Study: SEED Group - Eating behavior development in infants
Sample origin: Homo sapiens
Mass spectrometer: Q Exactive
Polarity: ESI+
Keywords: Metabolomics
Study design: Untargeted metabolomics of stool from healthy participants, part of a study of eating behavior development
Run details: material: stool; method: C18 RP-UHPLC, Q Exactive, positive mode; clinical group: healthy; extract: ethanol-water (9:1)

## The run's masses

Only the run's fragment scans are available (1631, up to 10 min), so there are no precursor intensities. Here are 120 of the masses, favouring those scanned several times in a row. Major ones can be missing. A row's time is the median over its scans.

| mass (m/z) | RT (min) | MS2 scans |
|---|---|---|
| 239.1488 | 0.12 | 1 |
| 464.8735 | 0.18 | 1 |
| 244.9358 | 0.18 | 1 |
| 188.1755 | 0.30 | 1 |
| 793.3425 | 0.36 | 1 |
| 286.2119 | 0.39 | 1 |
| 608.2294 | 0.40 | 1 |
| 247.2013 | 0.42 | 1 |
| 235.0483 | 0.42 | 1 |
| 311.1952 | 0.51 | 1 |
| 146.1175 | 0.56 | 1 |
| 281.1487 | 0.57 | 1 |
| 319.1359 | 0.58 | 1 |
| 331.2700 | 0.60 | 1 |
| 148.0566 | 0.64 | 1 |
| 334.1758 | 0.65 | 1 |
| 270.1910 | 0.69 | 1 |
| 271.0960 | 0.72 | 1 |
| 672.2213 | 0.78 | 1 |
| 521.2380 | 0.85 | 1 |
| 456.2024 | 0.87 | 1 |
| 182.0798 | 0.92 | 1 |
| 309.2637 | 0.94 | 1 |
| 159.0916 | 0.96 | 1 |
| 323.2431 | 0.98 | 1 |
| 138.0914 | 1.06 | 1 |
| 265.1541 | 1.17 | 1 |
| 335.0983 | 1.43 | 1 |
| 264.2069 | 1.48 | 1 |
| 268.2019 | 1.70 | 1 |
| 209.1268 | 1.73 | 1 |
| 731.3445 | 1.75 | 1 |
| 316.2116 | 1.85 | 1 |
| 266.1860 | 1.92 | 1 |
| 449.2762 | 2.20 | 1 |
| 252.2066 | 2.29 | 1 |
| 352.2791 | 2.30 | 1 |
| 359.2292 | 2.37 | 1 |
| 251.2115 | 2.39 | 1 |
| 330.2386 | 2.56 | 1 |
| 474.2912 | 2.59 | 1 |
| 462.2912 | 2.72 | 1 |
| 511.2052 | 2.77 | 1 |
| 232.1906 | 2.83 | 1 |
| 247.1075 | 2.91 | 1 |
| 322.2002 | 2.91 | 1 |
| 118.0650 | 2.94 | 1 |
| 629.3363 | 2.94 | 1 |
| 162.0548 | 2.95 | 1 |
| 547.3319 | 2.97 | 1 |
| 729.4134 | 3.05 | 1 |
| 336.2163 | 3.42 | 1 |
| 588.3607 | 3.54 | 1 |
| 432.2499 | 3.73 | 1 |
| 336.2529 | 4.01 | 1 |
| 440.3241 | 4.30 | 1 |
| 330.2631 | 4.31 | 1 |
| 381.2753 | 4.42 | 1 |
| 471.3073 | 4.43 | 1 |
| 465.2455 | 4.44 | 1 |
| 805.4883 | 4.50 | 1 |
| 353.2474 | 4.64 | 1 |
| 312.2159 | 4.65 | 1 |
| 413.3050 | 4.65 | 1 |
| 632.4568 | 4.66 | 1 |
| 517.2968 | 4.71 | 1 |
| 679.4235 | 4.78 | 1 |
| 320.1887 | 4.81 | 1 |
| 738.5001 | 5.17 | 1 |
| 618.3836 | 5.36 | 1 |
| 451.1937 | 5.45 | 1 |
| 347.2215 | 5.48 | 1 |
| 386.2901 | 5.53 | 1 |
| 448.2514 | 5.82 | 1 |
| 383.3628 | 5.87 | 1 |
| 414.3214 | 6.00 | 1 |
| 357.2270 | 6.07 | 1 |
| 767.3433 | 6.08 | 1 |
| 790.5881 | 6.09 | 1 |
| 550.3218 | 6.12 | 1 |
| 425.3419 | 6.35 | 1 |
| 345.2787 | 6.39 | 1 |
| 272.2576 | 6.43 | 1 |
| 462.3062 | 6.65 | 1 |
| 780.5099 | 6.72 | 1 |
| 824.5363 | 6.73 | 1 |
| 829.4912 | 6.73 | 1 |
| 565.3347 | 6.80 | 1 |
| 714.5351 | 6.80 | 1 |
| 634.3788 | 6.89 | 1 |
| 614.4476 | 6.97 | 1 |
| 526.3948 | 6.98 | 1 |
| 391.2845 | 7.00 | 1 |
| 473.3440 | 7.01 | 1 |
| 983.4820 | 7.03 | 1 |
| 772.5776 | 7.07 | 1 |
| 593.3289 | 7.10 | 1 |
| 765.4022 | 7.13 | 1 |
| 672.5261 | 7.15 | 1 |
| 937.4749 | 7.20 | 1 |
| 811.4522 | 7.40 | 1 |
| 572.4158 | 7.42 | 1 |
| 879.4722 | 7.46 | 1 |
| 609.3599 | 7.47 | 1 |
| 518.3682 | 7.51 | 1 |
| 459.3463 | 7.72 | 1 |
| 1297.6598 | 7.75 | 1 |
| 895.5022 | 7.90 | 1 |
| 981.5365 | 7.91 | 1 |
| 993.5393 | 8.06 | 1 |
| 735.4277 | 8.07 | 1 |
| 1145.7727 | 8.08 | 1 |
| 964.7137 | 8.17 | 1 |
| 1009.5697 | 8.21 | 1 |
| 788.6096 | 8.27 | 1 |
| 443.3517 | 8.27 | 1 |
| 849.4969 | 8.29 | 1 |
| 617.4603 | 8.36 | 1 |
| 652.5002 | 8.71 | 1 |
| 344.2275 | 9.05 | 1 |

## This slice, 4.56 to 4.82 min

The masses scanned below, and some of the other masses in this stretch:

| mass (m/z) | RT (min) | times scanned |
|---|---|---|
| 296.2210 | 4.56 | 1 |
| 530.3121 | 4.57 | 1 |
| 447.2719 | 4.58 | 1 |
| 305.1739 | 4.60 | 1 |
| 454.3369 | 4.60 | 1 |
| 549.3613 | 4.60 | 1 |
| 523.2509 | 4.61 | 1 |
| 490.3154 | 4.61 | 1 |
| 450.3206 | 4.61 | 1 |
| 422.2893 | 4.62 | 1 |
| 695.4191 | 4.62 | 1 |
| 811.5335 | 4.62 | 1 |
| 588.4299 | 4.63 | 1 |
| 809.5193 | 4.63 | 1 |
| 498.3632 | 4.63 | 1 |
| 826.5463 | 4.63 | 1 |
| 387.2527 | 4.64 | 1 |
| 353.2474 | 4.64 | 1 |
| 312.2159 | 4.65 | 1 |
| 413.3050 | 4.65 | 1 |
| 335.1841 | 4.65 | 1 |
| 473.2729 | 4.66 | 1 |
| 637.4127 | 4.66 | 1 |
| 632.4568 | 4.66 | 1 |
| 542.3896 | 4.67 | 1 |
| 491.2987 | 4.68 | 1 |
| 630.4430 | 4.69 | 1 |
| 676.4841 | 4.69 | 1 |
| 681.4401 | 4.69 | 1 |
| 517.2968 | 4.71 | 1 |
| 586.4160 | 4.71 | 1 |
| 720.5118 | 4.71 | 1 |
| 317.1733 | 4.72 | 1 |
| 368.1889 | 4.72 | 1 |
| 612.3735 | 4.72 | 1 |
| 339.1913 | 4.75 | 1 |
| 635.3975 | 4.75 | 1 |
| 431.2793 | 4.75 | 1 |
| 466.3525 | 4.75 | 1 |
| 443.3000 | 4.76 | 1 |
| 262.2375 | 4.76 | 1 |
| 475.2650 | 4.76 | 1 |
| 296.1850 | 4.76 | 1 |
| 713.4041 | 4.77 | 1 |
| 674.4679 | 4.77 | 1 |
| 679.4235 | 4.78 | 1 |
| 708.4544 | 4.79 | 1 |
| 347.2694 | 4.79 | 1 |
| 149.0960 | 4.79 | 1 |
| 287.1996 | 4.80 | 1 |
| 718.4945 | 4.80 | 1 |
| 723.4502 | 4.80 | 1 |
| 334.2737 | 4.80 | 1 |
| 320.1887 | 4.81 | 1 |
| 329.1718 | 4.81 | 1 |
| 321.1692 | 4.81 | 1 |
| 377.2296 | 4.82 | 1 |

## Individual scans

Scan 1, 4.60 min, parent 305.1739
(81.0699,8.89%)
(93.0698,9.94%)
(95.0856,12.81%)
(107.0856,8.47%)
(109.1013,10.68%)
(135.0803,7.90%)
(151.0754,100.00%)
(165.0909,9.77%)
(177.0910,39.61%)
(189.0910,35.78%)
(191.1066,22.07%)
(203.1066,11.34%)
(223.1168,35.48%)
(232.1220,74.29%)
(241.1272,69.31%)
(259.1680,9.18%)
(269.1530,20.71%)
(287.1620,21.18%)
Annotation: Ion formula C18H25O4+; adduct and structure open. Confidence 1.00.
Assigned peaks:
  81.0699 = C6H9+
  93.0698 = C7H9+
  95.0856 = C7H11+
  107.0856 = C8H11+
  109.1013 = C8H13+
  135.0803 = C9H11O+
  151.0754 = C9H11O2+
  165.0909 = C10H13O2+
  177.0910 = C11H13O2+
  189.0910 = C12H13O2+
  191.1066 = C12H15O2+
  203.1066 = C13H15O2+
  259.1680 = C17H23O2+
  269.1530 = C18H21O2+

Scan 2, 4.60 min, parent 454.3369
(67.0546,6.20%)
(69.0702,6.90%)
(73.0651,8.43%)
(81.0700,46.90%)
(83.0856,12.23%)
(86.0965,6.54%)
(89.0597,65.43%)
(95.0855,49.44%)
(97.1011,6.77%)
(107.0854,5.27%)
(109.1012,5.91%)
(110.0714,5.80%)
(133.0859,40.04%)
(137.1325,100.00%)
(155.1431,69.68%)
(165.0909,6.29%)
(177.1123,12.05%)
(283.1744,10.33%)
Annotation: Formula candidates: C22H48NO8+ 0.78. Assuming C22H48NO8+: peaks explained: 283.1744 C12H27O7+, 177.1123 C8H17O4+, 165.0909 C10H13O2+, 155.1431 C10H19O+, 137.1325 C10H17+, 109.1012 C8H13+, 107.0854 C8H11+, 97.1011 C7H13+, 95.0855 C7H11+, 89.0597 C4H9O2+, 83.0856 C6H11+, 81.0700 C6H9+, 73.0651 C4H9O+, 69.0702 C5H9+, 67.0546 C5H7+. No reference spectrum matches.

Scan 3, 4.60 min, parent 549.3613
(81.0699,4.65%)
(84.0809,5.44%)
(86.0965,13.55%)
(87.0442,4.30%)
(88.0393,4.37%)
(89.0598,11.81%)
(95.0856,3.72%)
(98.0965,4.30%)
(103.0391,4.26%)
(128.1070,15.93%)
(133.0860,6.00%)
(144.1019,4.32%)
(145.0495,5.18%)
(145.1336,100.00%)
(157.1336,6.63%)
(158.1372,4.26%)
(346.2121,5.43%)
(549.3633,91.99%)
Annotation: Fragments with one fitting formula: 157.1336 C8H17N2O+, 145.1336 C7H17N2O+, 89.0598 C4H9O2+, 86.0965 C5H12N+, 84.0809 C5H10N+. No formula scored well. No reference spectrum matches.

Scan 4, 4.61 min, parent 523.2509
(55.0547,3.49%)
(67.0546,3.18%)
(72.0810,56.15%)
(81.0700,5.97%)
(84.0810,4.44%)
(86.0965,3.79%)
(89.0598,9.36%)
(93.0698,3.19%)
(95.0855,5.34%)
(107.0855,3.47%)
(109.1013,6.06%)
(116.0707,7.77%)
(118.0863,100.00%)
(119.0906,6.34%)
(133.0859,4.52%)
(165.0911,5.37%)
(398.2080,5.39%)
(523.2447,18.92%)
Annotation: Ion formula probably C25H40NaO10+. This ion alone may not settle the call. Some main peaks are unassigned, so the spectrum may be mixed.

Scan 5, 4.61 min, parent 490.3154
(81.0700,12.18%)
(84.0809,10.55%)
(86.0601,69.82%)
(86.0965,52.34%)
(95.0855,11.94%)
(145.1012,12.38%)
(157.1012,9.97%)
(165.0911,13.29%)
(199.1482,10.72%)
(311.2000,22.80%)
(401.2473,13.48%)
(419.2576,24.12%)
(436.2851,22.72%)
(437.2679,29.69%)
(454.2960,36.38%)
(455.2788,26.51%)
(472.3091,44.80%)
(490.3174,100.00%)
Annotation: Ion formula probably C28H44NO6+. Confidence 0.81.
Assigned peaks:
  81.0700 = C6H9+
  84.0809 = C5H10N+
  86.0601 = C4H8NO+
  86.0965 = C5H12N+
  95.0855 = C7H11+
  145.1012 = C11H13+
  157.1012 = C12H13+
  165.0911 = C10H13O2+
  199.1482 = C15H19+
  311.2000 = C21H27O2+
  401.2473 = C28H33O2+
  419.2576 = C28H35O3+
  436.2851 = C28H38NO3+
  437.2679 = C28H37O4+
  454.2960 = C28H40NO4+
  455.2788 = C28H39O5+
  490.3174 = C28H44NO6+ precursor

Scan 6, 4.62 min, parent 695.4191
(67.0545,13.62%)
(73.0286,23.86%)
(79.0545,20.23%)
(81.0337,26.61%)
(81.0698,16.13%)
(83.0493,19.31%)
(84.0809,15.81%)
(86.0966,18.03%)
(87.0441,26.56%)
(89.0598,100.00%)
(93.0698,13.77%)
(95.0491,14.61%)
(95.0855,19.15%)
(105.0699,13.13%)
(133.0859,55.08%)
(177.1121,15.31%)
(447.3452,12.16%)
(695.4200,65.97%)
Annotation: Fragments with one fitting formula: 105.0699 C8H9+, 95.0855 C7H11+, 93.0698 C7H9+, 89.0598 C4H9O2+, 87.0441 C4H7O2+, 86.0966 C5H12N+, 84.0809 C5H10N+, 83.0493 C5H7O+, 81.0698 C6H9+, 81.0337 C5H5O+, 79.0545 C6H7+, 73.0286 C3H5O2+, 67.0545 C5H7+. Often a marker: 89.0598 (polyethylene glycol unit), 86.0966 (leucine or isoleucine immonium), 84.0809 (lysine or pipecolate immonium); isomers are possible. No formula scored well. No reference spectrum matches.

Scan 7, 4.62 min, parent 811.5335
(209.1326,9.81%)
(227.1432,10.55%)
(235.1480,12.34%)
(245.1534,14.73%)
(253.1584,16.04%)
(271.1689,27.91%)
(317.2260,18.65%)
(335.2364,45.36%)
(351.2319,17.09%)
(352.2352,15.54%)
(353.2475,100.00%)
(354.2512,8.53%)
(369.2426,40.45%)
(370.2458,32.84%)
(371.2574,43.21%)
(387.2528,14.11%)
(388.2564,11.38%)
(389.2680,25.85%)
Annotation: No formula scored well. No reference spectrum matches.

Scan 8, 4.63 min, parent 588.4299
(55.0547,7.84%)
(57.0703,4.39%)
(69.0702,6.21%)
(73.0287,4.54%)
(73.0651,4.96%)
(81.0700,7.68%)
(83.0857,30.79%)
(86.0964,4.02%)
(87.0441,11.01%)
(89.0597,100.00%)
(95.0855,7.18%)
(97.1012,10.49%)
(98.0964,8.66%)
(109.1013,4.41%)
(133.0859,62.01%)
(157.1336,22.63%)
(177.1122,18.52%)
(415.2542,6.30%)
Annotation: Ion C28H62NO11+, likely [M+NH4]+ of C28H58O11; structure open. Confidence 0.91.
Chance of each structure for C28H58O11 [M+NH4]+:
  CCCCCCCCC(O)COCCOCCOCCOCCOCCOCCOCCOCCOCCO 0.25
  OCCCCCCCCCCOCCOCCOCCOCCOCCOCCOCCOCCOCCO (in silico) 0.09
  none of these 0.66
Assigned peaks:
  55.0547 = C4H7+
  57.0703 = C4H9+
  69.0702 = C5H9+
  73.0287 = C3H5O2+
  73.0651 = C4H9O+
  81.0700 = C6H9+
  83.0857 = C6H11+
  87.0441 = C4H7O2+
  89.0597 = C4H9O2+
  95.0855 = C7H11+
  97.1012 = C7H13+
  109.1013 = C8H13+
  177.1122 = C8H17O4+
  415.2542 = C18H39O10+

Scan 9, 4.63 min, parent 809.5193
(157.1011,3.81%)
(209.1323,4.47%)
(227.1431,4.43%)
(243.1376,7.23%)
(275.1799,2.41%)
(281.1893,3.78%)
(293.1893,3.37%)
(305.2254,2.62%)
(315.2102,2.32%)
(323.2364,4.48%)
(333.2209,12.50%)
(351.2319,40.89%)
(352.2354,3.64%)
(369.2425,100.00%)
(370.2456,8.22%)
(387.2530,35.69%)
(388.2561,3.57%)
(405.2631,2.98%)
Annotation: Ion formula C48H73O10+; adduct and structure open. Confidence 0.99.
Assigned peaks:
  209.1323 = C16H17+
  227.1431 = C16H19O+
  243.1376 = C16H19O2+
  323.2364 = C23H31O+
  333.2209 = C24H29O+
  351.2319 = C24H31O2+
  369.2425 = C24H33O3+
  387.2530 = C24H35O4+

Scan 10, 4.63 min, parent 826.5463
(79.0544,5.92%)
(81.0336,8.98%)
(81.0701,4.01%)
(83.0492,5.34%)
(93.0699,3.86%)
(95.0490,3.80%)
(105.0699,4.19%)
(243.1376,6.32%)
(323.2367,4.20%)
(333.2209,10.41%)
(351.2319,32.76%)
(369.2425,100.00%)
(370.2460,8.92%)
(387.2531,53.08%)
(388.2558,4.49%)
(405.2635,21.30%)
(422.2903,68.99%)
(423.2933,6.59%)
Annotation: [2M+NH4]+ of C24H36O5; a weak lead is 3a-7,12-diketo-cholanic-acid, CC(CCC(=O)O)C1CCC2C3C(=O)CC4CC(O)CCC4(C)C3CC(=O)C12C or something close to it. This ion alone may not settle the call. Confidence 0.61.
Assigned peaks:
  79.0544 = C6H7+
  81.0336 = C5H5O+
  81.0701 = C6H9+
  83.0492 = C5H7O+
  105.0699 = C8H9+
  243.1376 = C16H19O2+
  323.2367 = C23H31O+
  333.2209 = C24H29O+
  351.2319 = C24H31O2+
  369.2425 = C24H33O3+
  387.2531 = C24H35O4+
  405.2635 = C24H37O5+
  422.2903 = C24H40NO5+

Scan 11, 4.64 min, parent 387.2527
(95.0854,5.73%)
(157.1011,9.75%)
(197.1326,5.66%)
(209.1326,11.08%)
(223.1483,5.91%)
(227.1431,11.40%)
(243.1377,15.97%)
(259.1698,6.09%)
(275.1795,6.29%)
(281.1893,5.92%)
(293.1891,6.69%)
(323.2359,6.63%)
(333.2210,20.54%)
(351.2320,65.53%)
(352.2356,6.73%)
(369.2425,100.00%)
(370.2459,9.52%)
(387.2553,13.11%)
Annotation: Comes out with scan 10, and together they fit one molecule, C24H36O5, as [2M+NH4]+ there and [M+H-H2O]+ here. So this ion is probably C24H35O4+.
Assigned peaks:
  95.0854 = C7H11+
  157.1011 = C12H13+
  197.1326 = C15H17+
  209.1326 = C16H17+
  223.1483 = C17H19+
  227.1431 = C16H19O+
  243.1377 = C16H19O2+
  259.1698 = C17H23O2+
  275.1795 = C21H23+
  293.1891 = C21H25O+
  323.2359 = C23H31O+
  333.2210 = C24H29O+
  351.2320 = C24H31O2+
  369.2425 = C24H33O3+
  387.2553 = C24H35O4+ precursor

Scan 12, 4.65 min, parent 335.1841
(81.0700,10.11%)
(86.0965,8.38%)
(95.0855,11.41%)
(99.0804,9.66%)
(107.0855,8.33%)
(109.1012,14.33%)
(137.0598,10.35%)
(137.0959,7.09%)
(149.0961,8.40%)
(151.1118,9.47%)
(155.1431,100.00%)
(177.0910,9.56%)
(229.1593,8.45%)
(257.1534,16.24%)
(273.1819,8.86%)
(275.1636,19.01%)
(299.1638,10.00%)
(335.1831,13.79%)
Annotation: Ion formula probably C19H27O5+. Confidence 0.84.
Assigned peaks:
  81.0700 = C6H9+
  95.0855 = C7H11+
  99.0804 = C6H11O+
  107.0855 = C8H11+
  109.1012 = C8H13+
  137.0598 = C8H9O2+
  137.0959 = C9H13O+
  149.0961 = C10H13O+
  151.1118 = C10H15O+
  155.1431 = C10H19O+
  177.0910 = C11H13O2+
  229.1593 = C16H21O+
  257.1534 = C17H21O2+
  275.1636 = C17H23O3+
  299.1638 = C19H23O3+
  335.1831 = C19H27O5+ precursor

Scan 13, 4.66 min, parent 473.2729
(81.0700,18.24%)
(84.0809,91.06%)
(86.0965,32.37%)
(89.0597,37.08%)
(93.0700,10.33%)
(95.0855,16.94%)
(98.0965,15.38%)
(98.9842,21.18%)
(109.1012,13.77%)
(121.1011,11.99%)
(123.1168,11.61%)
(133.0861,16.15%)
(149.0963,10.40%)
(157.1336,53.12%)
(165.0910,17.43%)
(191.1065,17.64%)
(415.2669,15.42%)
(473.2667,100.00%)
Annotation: Fragments with one fitting formula: 157.1336 C8H17N2O+, 149.0963 C10H13O+, 123.1168 C9H15+, 109.1012 C8H13+, 98.0965 C6H12N+, 95.0855 C7H11+, 93.0700 C7H9+, 89.0597 C4H9O2+, 86.0965 C5H12N+, 84.0809 C5H10N+, 81.0700 C6H9+. Often a marker: 89.0597 (polyethylene glycol unit), 86.0965 (leucine or isoleucine immonium), 84.0809 (lysine or pipecolate immonium); isomers are possible. No formula scored well. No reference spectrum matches.

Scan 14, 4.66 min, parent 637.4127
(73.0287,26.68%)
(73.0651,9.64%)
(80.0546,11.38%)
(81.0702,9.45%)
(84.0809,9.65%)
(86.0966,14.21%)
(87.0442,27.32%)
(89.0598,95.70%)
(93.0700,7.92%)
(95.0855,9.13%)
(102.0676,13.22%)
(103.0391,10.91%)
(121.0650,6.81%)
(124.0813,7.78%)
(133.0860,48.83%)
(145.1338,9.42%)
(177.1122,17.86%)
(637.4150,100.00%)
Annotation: Fragments with one fitting formula: 145.1338 C7H17N2O+, 121.0650 C8H9O+, 103.0391 C4H7O3+, 95.0855 C7H11+, 93.0700 C7H9+, 89.0598 C4H9O2+, 87.0442 C4H7O2+, 86.0966 C5H12N+, 84.0809 C5H10N+, 81.0702 C6H9+, 73.0651 C4H9O+, 73.0287 C3H5O2+. Often a marker: 89.0598 (polyethylene glycol unit); isomers are possible. No formula scored well. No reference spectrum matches.

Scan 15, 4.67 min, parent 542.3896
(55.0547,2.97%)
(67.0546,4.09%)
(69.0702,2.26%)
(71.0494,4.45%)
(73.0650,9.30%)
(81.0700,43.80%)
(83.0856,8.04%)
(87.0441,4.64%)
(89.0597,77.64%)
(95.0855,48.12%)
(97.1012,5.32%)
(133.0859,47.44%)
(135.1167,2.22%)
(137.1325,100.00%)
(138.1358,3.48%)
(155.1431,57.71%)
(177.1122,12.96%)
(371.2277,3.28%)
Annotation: Ion C26H56NO10+, likely [M+NH4]+ of C26H52O10; structure open. Confidence 0.99.
Assigned peaks:
  67.0546 = C5H7+
  71.0494 = C4H7O+
  73.0650 = C4H9O+
  81.0700 = C6H9+
  83.0856 = C6H11+
  87.0441 = C4H7O2+
  89.0597 = C4H9O2+
  95.0855 = C7H11+
  97.1012 = C7H13+
  137.1325 = C10H17+
  155.1431 = C10H19O+
  177.1122 = C8H17O4+

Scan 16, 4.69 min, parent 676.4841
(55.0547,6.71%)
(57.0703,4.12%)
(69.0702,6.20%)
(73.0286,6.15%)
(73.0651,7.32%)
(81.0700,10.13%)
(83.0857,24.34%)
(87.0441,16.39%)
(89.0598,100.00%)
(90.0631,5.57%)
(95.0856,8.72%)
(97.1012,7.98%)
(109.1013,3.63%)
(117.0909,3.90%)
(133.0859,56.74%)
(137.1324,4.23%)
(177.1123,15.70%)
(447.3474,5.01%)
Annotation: Tentatively CCCCCCCCOCCOCCOCCOCCOCCOCCOCCOCCOCCOCCOCCOCCO (C32H66O13, [M+NH4]+). Confidence 0.59.
Chance of each structure for C32H66O13 [M+NH4]+:
  CCCCCCCCOCCOCCOCCOCCOCCOCCOCCOCCOCCOCCOCCOCCO 0.59
  none of these 0.41
Assigned peaks:
  55.0547 = C4H7+
  57.0703 = C4H9+
  69.0702 = C5H9+
  73.0286 = C3H5O2+
  73.0651 = C4H9O+
  81.0700 = C6H9+
  83.0857 = C6H11+
  87.0441 = C4H7O2+
  89.0598 = C4H9O2+
  95.0856 = C7H11+
  97.1012 = C7H13+
  137.1324 = C10H17+
  177.1123 = C8H17O4+

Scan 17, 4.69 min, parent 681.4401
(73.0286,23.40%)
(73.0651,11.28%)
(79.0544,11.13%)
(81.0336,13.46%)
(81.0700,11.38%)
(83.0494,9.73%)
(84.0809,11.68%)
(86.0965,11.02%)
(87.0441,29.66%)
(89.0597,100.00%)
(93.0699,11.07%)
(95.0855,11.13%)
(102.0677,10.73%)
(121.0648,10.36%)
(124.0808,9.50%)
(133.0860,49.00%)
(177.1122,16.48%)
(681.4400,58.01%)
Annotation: Appears at about the same time as scan 16, and together they fit one molecule, C32H66O13, as [M+NH4]+ there and [M+Na]+ here. Going by this scan only: Fragments with one fitting formula: 95.0855 C7H11+, 93.0699 C7H9+, 89.0597 C4H9O2+, 87.0441 C4H7O2+, 86.0965 C5H12N+, 84.0809 C5H10N+, 83.0494 C5H7O+, 81.0700 C6H9+, 81.0336 C5H5O+, 79.0544 C6H7+, 73.0651 C4H9O+, 73.0286 C3H5O2+. Often a marker: 89.0597 (polyethylene glycol unit); isomers are possible. No formula scored well. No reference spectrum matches.

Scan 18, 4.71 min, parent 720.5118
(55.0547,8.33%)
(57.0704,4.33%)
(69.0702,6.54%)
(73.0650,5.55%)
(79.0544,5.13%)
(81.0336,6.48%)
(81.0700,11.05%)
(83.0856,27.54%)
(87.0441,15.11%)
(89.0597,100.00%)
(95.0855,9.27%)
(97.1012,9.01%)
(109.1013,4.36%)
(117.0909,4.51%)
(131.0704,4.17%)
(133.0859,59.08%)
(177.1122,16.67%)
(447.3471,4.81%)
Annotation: Fragments with one fitting formula: 97.1012 C7H13+, 95.0855 C7H11+, 89.0597 C4H9O2+, 87.0441 C4H7O2+, 83.0856 C6H11+, 81.0700 C6H9+, 81.0336 C5H5O+, 79.0544 C6H7+, 73.0650 C4H9O+, 69.0702 C5H9+, 55.0547 C4H7+. Often a marker: 89.0597 (polyethylene glycol unit); isomers are possible. No formula scored well. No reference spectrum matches.

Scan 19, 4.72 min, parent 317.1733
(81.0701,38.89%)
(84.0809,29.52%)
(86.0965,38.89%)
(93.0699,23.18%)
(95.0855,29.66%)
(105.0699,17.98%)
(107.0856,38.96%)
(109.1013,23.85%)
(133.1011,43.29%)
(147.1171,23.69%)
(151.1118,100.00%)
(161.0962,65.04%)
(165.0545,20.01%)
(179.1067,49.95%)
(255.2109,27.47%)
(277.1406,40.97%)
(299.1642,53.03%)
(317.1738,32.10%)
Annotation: Mass differences fit H2O to 299.1642. Fragments with one fitting formula: 151.1118 C10H15O+, 147.1171 C11H15+, 109.1013 C8H13+, 107.0856 C8H11+, 105.0699 C8H9+, 95.0855 C7H11+, 93.0699 C7H9+, 86.0965 C5H12N+, 84.0809 C5H10N+, 81.0701 C6H9+. Often a marker: 86.0965 (leucine or isoleucine immonium), 84.0809 (lysine or pipecolate immonium); isomers are possible. No formula scored well. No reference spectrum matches.

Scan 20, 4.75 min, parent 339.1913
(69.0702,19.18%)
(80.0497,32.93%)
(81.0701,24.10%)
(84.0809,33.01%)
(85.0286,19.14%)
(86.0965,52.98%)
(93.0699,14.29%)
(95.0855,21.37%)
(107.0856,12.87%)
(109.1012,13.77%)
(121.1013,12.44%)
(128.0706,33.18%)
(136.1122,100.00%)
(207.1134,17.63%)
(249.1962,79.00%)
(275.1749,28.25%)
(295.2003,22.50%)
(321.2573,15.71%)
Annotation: Mass differences fit CH2O2 + H2O to 275.1749, C8H13NO5 to 136.1122. Formula candidates: C17H27N2O5+ 0.51. Assuming C17H27N2O5+: fragments: 295.2003 C16H27N2O3+, 275.1749 C16H23N2O2+, 249.1962 C15H25N2O+, 207.1134 C11H15N2O2+, 136.1122 C9H14N+, 128.0706 C6H10NO2+, 109.1012 C8H13+, 107.0856 C8H11+, 95.0855 C7H11+, 93.0699 C7H9+, 86.0965 C5H12N+, 85.0286 C4H5O2+, 84.0809 C5H10N+, 81.0701 C6H9+, 80.0497 C5H6N+, 69.0702 C5H9+. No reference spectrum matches.

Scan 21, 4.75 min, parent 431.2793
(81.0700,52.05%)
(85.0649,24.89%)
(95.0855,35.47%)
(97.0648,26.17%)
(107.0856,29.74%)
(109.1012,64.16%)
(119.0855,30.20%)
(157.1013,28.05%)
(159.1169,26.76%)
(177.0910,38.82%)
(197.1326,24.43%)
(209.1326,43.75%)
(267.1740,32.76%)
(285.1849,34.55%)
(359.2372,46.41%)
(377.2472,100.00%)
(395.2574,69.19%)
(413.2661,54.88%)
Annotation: Level 4: C26H39O5+.
Assigned peaks:
  81.0700 = C6H9+
  85.0649 = C5H9O+
  95.0855 = C7H11+
  97.0648 = C6H9O+
  107.0856 = C8H11+
  109.1012 = C8H13+
  119.0855 = C9H11+
  157.1013 = C12H13+
  159.1169 = C12H15+
  177.0910 = C11H13O2+
  197.1326 = C15H17+
  209.1326 = C16H17+
  267.1740 = C19H23O+
  285.1849 = C19H25O2+
  359.2372 = C26H31O+
  377.2472 = C26H33O2+
  395.2574 = C26H35O3+

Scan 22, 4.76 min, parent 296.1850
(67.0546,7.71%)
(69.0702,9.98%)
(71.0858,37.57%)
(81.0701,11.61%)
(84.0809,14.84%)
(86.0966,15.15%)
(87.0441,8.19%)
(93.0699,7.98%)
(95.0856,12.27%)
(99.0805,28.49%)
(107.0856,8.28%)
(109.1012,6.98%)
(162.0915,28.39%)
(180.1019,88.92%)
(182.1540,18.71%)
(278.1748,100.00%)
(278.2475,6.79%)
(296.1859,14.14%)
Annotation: Ion C16H26NO4+, likely [M+H]+ of C16H25NO4; structure open. Confidence 0.91.
Assigned peaks:
  67.0546 = C5H7+
  69.0702 = C5H9+
  71.0858 = C5H11+
  81.0701 = C6H9+
  84.0809 = C5H10N+
  86.0966 = C5H12N+
  87.0441 = C4H7O2+
  93.0699 = C7H9+
  95.0856 = C7H11+
  99.0805 = C6H11O+
  107.0856 = C8H11+
  109.1012 = C8H13+
  162.0915 = C10H12NO+
  180.1019 = C10H14NO2+
  182.1540 = C11H20NO+
  278.1748 = C16H24NO3+
  296.1859 = C16H26NO4+ precursor

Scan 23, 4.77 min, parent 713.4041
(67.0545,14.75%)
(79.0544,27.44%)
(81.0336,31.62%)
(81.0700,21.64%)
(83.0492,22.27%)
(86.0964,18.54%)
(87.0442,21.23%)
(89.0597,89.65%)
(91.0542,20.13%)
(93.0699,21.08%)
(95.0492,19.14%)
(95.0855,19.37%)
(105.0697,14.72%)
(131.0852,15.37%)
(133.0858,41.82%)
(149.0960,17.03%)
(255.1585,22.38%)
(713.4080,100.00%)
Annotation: Fragments with one fitting formula: 131.0852 C10H11+, 105.0697 C8H9+, 95.0855 C7H11+, 95.0492 C6H7O+, 93.0699 C7H9+, 91.0542 C7H7+, 89.0597 C4H9O2+, 87.0442 C4H7O2+, 86.0964 C5H12N+, 83.0492 C5H7O+, 81.0700 C6H9+, 81.0336 C5H5O+, 79.0544 C6H7+, 67.0545 C5H7+. Often a marker: 91.0542 (benzyl or tropylium), 89.0597 (polyethylene glycol unit), 86.0964 (leucine or isoleucine immonium); isomers are possible. No formula scored well. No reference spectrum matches.

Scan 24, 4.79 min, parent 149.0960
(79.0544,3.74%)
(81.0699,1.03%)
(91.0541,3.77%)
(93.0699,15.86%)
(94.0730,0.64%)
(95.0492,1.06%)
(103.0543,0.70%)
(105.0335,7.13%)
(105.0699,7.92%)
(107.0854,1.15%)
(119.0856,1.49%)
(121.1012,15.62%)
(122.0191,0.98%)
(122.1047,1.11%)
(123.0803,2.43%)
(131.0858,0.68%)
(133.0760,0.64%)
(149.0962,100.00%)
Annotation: Ion formula C10H13O+; adduct and structure open. Confidence 1.00.
Assigned peaks:
  79.0544 = C6H7+
  81.0699 = C6H9+
  91.0541 = C7H7+
  93.0699 = C7H9+
  95.0492 = C6H7O+
  103.0543 = C8H7+
  105.0335 = C7H5O+
  105.0699 = C8H9+
  107.0854 = C8H11+
  119.0856 = C9H11+
  123.0803 = C8H11O+
  131.0858 = C10H11+
  149.0962 = C10H13O+ precursor

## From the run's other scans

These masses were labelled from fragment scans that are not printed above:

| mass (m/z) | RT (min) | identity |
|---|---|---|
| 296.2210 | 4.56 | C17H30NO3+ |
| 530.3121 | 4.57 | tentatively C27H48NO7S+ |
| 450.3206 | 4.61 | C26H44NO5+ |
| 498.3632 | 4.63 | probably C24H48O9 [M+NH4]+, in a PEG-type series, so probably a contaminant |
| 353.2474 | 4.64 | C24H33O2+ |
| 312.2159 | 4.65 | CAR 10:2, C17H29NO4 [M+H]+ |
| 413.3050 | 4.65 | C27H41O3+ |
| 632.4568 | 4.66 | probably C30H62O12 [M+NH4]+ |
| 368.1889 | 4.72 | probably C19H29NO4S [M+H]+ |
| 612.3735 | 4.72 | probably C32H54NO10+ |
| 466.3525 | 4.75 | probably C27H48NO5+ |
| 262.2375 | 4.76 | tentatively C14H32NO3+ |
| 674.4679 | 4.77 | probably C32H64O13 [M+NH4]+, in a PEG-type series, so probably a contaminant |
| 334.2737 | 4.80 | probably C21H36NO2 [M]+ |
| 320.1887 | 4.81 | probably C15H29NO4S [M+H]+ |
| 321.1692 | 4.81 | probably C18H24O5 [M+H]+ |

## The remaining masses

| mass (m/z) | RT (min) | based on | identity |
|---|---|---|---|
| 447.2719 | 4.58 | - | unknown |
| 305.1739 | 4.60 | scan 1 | C18H25O4+ |
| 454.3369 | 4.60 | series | likely an ethoxylated polymer, one of a series 44.026 Da apart in neutral mass |
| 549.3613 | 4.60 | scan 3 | unknown |
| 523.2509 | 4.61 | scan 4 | tentatively C25H40NaO10+ (the spectrum may be mixed) |
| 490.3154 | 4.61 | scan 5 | tentatively C28H44NO6+ |
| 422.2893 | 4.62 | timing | probably [M+NH4]+ of the molecule that gives 826.5463 (tentatively 3a-7,12-diketo-cholanic-acid or an isomer) |
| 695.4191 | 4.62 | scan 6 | unknown |
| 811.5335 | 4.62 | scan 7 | unknown |
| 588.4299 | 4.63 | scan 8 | probably C28H58O11 [M+NH4]+ |
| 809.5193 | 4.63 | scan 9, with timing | probably [2M+H]+ of the molecule that gives 826.5463 (tentatively 3a-7,12-diketo-cholanic-acid or an isomer) |
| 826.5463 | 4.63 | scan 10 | tentatively 3a-7,12-diketo-cholanic-acid or an isomer, C24H36O5 [2M+NH4]+ |
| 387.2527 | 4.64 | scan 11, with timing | probably [M+H-H2O]+ of the molecule that gives 826.5463 (tentatively 3a-7,12-diketo-cholanic-acid or an isomer) |
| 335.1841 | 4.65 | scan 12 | tentatively C19H27O5+ |
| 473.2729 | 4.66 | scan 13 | unknown |
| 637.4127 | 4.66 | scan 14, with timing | probably [M+Na]+ of the molecule that gives 632.4568 (C30H62O12) |
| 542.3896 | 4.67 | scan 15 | probably C26H52O10 [M+NH4]+, in a PEG-type series, so probably a contaminant |
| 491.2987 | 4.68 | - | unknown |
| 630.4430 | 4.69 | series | likely an ethoxylated polymer, one of a series 44.026 Da apart in neutral mass |
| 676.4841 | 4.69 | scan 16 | tentatively CCCCCCCCOCCOCCOCCOCCOCCOCCOCCOCCOCCOCCOCCOCCO, C32H66O13 [M+NH4]+, usually a lab contaminant |
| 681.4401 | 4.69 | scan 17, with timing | probably [M+Na]+ of the molecule that gives 676.4841 (C32H66O13), usually a lab contaminant |
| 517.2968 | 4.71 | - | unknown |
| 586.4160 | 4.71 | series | likely an ethoxylated polymer, one of a series 44.026 Da apart in neutral mass |
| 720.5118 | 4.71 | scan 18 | unknown |
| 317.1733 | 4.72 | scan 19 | unknown |
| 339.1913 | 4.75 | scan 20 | unknown |
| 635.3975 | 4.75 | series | likely an ethoxylated polymer, one of a series 44.026 Da apart in neutral mass |
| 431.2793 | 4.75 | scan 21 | C26H39O5+ |
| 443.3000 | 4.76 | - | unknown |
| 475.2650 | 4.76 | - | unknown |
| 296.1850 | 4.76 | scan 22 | probably C16H25NO4 [M+H]+ |
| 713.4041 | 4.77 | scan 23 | unknown |
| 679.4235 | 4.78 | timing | probably [M+Na]+ of the molecule that gives 674.4679 (C32H64O13), in a PEG-type series, so probably a contaminant |
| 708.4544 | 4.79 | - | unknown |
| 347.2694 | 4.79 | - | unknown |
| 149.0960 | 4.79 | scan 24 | C10H13O+ |
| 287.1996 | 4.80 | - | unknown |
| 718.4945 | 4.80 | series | likely an ethoxylated polymer, one of a series 44.026 Da apart in neutral mass |
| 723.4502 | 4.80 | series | likely an ethoxylated polymer, one of a series 44.026 Da apart in neutral mass |
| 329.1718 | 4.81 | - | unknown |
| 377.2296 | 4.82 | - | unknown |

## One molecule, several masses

- At 4.63 min, 4 masses probably come from one molecule, tentatively 3a-7,12-diketo-cholanic-acid or an isomer (C24H36O5): 826.5463 [2M+NH4]+, 422.2893 [M+NH4]+, 387.2527 [M+H-H2O]+ and 809.5193 [2M+H]+.
- At 4.66 min, 2 masses probably come from one molecule, C30H62O12: 632.4568 [M+NH4]+ and 637.4127 [M+Na]+.
- At 4.69 min, 2 masses probably come from one molecule, tentatively CCCCCCCCOCCOCCOCCOCCOCCOCCOCCOCCOCCOCCOCCOCCO (C32H66O13), usually a lab contaminant: 676.4841 [M+NH4]+ and 681.4401 [M+Na]+.
- At 4.77 min, 2 masses probably come from one molecule, C32H64O13, in a PEG-type series, so probably a contaminant: 674.4679 [M+NH4]+ and 679.4235 [M+Na]+.